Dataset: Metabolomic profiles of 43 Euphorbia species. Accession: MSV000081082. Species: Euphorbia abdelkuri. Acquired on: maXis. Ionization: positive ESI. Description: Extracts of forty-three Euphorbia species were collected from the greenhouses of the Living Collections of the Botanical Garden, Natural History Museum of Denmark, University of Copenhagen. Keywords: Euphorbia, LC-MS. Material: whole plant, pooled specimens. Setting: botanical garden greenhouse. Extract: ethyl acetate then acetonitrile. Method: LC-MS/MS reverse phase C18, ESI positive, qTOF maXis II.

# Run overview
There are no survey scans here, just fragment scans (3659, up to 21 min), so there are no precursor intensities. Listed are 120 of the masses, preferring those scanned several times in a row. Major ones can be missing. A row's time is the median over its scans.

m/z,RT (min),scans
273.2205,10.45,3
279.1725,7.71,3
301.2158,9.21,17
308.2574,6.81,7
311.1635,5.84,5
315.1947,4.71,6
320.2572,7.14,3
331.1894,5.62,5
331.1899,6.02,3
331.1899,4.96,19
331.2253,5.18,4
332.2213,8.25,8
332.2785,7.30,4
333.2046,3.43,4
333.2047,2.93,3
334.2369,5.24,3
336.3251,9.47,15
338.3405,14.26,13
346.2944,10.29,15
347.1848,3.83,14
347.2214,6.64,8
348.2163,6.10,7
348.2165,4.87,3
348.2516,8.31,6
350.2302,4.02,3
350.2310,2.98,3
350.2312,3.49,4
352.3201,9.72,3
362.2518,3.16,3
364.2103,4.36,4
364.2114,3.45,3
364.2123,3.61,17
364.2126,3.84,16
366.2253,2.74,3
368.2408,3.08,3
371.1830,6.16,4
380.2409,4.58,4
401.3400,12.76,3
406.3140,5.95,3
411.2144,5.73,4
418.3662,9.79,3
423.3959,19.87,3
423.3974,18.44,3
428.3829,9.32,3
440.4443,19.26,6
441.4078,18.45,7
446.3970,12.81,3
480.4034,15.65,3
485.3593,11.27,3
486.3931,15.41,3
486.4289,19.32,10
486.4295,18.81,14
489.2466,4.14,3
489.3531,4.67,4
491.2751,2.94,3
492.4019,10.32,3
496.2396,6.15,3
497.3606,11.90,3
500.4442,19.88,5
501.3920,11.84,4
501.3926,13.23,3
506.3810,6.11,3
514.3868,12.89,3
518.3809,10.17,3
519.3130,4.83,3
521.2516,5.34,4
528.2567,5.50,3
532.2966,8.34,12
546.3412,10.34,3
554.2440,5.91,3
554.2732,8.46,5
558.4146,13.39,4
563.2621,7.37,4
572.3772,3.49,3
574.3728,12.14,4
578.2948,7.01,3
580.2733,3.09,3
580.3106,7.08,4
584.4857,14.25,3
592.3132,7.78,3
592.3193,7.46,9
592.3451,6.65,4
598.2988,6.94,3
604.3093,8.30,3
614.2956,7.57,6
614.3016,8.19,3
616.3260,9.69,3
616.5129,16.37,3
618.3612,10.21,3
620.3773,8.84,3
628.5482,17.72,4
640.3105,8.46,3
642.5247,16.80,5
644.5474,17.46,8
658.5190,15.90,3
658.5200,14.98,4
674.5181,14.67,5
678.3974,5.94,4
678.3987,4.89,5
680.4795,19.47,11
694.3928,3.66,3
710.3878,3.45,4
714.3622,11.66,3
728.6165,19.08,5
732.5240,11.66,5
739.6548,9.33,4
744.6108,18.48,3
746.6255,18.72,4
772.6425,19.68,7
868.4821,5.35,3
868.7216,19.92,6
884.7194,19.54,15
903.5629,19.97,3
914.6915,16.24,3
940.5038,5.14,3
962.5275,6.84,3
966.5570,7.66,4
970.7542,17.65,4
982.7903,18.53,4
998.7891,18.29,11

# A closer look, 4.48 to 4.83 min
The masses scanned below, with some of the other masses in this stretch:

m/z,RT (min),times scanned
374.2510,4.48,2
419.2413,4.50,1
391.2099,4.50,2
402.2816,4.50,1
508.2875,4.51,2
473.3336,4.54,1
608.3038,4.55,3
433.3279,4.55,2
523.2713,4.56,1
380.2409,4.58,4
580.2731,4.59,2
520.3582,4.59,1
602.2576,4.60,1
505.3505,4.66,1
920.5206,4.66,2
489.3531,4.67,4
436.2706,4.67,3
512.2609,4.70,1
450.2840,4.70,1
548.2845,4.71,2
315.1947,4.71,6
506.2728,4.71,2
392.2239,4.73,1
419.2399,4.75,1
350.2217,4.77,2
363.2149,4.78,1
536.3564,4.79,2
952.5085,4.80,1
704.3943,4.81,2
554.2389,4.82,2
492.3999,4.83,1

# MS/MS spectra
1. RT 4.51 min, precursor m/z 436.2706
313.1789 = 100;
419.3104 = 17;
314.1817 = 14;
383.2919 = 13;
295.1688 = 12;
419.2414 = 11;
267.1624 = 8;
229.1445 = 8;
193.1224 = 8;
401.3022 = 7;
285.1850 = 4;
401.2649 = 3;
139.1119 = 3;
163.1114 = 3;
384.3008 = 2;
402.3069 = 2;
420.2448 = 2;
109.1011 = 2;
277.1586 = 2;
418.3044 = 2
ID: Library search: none. Tentative formulas, best first: C24H39ClN3O2+, score 0.50. Top candidate: [M+H]+ of C24H38ClN3O2. Under C24H39ClN3O2+: fragment formulas: 419.2414 C24H36ClN2O2+, 229.1445 C12H22ClN2+.

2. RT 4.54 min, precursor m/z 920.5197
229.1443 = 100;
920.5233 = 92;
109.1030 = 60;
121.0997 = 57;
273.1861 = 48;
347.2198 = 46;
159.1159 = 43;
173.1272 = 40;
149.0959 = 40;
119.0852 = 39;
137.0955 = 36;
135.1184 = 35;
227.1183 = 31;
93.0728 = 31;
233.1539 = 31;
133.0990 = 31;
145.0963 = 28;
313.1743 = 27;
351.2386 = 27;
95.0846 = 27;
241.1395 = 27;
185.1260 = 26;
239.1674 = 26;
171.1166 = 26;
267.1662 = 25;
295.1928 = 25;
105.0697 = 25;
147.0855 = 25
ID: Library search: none. No confident formula. Fragments with one fitting formula: 159.1159 C12H15+, 145.0963 C6H13N2O2+, 137.0955 C9H13O+, 119.0852 C9H11+, 105.0697 C8H9+, 95.0846 C7H11+.

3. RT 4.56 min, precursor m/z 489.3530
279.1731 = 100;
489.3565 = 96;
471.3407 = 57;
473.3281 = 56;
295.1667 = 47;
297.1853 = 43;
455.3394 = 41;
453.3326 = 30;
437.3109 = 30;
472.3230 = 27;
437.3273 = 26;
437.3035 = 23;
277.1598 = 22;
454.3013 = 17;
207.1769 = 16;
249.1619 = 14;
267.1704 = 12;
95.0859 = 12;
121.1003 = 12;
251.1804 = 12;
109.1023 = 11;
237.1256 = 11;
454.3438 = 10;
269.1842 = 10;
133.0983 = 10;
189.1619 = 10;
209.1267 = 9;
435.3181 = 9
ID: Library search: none. No confident formula. Losses from the precursor: H2O to 471.3407, 2 H2O to 453.3326.

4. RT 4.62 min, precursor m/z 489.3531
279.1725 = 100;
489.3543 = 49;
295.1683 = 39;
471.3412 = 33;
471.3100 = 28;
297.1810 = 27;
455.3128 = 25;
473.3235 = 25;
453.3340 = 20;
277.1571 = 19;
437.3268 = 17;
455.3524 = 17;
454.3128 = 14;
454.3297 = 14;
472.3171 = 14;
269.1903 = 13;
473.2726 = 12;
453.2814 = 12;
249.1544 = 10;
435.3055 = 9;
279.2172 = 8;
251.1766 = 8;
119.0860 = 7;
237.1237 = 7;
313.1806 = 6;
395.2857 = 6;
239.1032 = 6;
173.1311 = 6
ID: Tentative composition C30H49O5+. This scan alone may not settle the call. Much of the strong signal is not assigned to this ion.

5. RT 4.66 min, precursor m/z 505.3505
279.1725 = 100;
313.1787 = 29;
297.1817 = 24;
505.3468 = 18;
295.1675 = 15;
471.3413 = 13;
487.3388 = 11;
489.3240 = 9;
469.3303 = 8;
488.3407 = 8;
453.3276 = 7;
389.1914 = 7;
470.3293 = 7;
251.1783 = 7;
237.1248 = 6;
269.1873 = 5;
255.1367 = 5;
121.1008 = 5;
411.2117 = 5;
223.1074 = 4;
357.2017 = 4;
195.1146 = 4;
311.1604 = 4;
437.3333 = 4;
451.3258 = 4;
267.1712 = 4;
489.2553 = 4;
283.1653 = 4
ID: Tentative composition C30H49O6+. Much of the strong signal is not assigned to this ion.

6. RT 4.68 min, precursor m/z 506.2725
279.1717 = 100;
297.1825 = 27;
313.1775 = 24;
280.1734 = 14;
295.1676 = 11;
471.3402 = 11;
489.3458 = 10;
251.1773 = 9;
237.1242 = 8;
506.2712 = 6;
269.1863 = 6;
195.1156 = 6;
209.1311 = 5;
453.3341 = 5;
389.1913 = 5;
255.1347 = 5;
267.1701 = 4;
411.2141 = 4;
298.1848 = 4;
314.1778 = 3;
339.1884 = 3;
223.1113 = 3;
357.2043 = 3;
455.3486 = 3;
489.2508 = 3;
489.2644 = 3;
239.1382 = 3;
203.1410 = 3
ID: C27H40NO8+; most likely C27H36O8 as [M+NH4]+. No structure assigned.
Fragment ions:
  506.2712 C27H40NO8+ precursor
  411.2141 C25H31O5+
  313.1775 C20H25O3+
  297.1825 C20H25O2+
  295.1676 C20H23O2+
  279.1717 C20H23O+
  251.1773 C19H23+
  209.1311 C16H17+
  195.1156 C15H15+

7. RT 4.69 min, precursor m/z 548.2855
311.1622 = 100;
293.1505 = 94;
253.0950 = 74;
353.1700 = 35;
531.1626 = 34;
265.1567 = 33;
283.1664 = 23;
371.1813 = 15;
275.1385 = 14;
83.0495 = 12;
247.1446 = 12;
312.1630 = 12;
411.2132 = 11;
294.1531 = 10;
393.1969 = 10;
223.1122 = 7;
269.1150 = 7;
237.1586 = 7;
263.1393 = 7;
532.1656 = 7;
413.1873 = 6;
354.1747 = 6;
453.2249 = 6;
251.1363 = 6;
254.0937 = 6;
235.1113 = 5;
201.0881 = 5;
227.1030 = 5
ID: C29H42NO9+; most likely C29H38O9 as [M+NH4]+. No structure assigned. Likely class: Prenol lipids.
Fragment ions:
  453.2249 C27H33O6+
  411.2132 C25H31O5+
  371.1813 C22H27O5+
  311.1622 C20H23O3+
  293.1505 C20H21O2+
  283.1664 C19H23O2+
  269.1150 C17H17O3+
  265.1567 C19H21O+
  254.0937 C19H12N+
  83.0495 C5H7O+

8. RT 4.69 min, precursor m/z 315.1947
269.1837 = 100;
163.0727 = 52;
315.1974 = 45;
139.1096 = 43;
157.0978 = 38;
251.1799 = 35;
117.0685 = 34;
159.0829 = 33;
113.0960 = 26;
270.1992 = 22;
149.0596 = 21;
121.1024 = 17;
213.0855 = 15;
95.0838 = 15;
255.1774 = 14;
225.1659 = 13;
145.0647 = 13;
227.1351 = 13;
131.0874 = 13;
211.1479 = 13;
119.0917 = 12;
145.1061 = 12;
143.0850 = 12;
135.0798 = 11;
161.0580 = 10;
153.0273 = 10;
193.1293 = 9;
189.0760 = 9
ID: Ion formula C20H27O3+; adduct and structure open. This scan alone may not settle the call. Much of the strong signal is not assigned to this ion.

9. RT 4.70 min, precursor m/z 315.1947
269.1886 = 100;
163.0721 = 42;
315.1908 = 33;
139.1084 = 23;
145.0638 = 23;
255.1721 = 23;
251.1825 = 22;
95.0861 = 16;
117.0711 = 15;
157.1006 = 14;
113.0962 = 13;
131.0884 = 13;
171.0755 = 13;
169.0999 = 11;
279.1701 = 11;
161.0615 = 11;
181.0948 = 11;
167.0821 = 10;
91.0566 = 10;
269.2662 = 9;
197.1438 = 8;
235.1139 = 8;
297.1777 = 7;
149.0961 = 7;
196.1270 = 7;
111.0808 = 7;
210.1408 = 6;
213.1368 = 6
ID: Ion formula C20H27O3+; adduct and structure open.

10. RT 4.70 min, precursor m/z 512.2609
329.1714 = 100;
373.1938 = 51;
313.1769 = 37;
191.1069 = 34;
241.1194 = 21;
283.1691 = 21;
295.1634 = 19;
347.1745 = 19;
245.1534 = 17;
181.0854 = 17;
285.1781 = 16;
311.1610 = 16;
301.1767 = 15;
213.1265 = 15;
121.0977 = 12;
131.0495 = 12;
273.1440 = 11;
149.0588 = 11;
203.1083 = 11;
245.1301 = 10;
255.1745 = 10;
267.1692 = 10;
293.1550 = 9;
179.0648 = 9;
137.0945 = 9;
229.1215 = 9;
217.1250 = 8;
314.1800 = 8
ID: Tentative composition C27H39NNaO7+. Another ion of the same compound would help confirm this.
Fragment ions:
  313.1769 C20H25O3+
  273.1440 C15H22NaO3+
  267.1692 C17H24NaO+
  245.1301 C19H17+
  241.1194 C14H18NaO2+
  229.1215 C15H17O2+
  213.1265 C15H17O+
  181.0854 C10H13O3+
  149.0588 C9H9O2+
  137.0945 C9H13O+

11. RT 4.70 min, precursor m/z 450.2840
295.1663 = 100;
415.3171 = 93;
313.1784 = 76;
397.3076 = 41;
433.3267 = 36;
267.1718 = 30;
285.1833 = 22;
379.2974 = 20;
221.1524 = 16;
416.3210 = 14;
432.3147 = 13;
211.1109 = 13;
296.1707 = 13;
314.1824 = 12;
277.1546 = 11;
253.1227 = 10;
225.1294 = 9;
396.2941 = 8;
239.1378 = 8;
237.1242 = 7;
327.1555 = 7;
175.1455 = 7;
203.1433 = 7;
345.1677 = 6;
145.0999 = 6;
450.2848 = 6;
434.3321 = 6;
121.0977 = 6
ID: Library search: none. No confident formula. Fragments with one fitting formula: 145.0999 C11H13+.

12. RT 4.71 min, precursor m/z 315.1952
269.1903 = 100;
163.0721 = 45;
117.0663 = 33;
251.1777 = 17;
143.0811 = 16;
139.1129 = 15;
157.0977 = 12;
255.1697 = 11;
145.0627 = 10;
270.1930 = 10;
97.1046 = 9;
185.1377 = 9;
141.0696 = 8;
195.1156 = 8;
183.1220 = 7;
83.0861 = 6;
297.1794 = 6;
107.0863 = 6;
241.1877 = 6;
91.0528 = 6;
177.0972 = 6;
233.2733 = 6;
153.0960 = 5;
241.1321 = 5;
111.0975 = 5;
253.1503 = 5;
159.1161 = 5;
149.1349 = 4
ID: Tentative composition C20H27O3+.

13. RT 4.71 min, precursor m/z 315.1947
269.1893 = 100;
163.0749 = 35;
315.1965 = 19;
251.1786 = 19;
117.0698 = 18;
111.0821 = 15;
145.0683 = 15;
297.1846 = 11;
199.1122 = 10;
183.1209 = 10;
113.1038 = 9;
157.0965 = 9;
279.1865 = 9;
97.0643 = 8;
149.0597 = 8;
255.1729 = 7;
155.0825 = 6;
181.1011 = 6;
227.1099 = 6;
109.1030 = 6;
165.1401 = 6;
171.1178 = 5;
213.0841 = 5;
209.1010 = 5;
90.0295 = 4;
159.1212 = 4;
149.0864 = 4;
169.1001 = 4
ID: Ion formula C20H27O3+; adduct and structure open.
Fragment ions:
  315.1965 C20H27O3+ precursor
  269.1893 C19H25O+ loss of CH2O2
  255.1729 C18H23O+ loss of C2H4O2
  251.1786 C19H23+ loss of CH2O2 + H2O
  169.1001 C13H13+
  163.0749 C10H11O2+
  117.0698 C9H9+
  97.0643 C6H9O+

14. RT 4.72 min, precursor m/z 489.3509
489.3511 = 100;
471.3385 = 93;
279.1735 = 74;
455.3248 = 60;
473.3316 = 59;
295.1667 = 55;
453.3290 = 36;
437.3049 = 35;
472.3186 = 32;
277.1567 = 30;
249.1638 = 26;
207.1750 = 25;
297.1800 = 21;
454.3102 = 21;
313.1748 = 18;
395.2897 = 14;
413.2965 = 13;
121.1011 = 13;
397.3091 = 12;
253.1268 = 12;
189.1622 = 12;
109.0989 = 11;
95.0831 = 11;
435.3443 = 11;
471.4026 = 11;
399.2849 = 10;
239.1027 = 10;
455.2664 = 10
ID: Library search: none. No confident formula. Losses from the precursor: H2O to 471.3385, 2 H2O to 453.3290.

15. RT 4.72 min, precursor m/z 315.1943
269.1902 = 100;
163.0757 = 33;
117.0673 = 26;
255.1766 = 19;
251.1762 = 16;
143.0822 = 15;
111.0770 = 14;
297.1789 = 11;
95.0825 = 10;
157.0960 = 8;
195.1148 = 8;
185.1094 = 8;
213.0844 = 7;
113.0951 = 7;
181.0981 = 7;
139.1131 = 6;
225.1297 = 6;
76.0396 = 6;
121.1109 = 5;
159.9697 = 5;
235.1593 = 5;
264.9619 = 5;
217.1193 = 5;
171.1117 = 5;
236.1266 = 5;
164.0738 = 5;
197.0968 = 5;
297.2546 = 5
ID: Ion formula C20H27O3+; adduct and structure open.

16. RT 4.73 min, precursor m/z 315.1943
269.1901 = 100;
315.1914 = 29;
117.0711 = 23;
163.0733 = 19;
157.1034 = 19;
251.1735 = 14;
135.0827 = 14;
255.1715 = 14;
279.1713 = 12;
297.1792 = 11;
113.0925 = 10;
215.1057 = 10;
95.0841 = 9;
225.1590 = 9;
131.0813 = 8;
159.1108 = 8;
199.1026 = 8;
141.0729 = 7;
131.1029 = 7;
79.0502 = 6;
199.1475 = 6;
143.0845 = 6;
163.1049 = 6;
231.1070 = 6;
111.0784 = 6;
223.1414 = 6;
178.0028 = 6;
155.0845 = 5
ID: Ion formula C20H27O3+; adduct and structure open.

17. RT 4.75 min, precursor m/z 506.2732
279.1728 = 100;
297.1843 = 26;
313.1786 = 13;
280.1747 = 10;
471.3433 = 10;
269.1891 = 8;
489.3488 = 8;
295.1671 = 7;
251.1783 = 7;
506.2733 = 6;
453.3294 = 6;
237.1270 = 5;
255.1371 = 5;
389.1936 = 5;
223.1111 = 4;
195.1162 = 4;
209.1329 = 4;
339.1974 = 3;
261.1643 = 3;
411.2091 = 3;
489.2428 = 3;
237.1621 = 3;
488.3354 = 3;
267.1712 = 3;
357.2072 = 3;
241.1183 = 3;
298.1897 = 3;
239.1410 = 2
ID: C27H40NO8+; most likely C27H36O8 as [M+NH4]+. No structure assigned.
Fragment ions:
  506.2733 C27H40NO8+ precursor
  389.1936 C22H29O6+
  313.1786 C20H25O3+
  297.1843 C20H25O2+
  295.1671 C20H23O2+
  279.1728 C20H23O+
  269.1891 C19H25O+
  255.1371 C17H19O2+
  251.1783 C19H23+
  223.1111 C16H15O+

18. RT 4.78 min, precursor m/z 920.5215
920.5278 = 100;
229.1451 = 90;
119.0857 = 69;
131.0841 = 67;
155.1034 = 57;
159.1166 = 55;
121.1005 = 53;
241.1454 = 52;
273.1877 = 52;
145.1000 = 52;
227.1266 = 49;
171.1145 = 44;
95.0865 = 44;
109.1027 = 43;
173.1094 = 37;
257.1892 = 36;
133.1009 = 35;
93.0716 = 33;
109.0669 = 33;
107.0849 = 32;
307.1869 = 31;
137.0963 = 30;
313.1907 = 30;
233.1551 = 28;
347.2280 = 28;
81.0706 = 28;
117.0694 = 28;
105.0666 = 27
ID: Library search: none. No confident formula. Fragments with one fitting formula: 145.1000 C11H13+, 133.1009 C10H13+, 131.0841 C10H11+, 117.0694 C9H9+, 107.0849 C8H11+.

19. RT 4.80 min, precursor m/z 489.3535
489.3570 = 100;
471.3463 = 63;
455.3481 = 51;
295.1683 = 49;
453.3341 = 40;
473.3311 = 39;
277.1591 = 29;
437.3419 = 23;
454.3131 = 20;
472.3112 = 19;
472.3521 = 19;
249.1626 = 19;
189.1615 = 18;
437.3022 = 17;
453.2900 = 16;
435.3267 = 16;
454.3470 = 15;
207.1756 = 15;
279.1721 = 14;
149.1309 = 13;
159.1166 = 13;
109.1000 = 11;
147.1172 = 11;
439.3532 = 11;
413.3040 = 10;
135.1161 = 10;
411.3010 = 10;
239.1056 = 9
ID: Tentative composition C30H49O5+.

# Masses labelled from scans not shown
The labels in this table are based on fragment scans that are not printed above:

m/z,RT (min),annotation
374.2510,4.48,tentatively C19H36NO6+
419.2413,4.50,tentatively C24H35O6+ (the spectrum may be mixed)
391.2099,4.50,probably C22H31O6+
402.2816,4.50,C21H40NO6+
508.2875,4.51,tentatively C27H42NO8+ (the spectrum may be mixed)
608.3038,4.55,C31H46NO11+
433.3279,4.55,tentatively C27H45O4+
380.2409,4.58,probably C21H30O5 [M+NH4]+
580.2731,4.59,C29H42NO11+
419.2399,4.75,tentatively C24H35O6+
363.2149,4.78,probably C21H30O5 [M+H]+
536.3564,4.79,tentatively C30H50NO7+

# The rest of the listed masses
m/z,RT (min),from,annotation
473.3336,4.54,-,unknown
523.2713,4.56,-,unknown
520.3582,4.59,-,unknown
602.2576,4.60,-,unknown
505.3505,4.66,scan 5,tentatively C30H49O6+ (the spectrum may be mixed)
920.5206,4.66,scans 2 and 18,unknown
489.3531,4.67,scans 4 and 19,tentatively C30H49O5+ (the spectrum may be mixed)
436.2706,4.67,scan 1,unknown
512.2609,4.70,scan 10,tentatively C27H39NNaO7+
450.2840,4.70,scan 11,unknown
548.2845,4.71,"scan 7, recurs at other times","probably C29H38O9 [M+NH4]+ (perhaps background, or a peak's tail)"
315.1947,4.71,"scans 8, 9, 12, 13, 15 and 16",probably C20H27O3+ (the spectrum may be mixed)
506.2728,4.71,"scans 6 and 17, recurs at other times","probably C27H36O8 [M+NH4]+ (perhaps background, or a peak's tail)"
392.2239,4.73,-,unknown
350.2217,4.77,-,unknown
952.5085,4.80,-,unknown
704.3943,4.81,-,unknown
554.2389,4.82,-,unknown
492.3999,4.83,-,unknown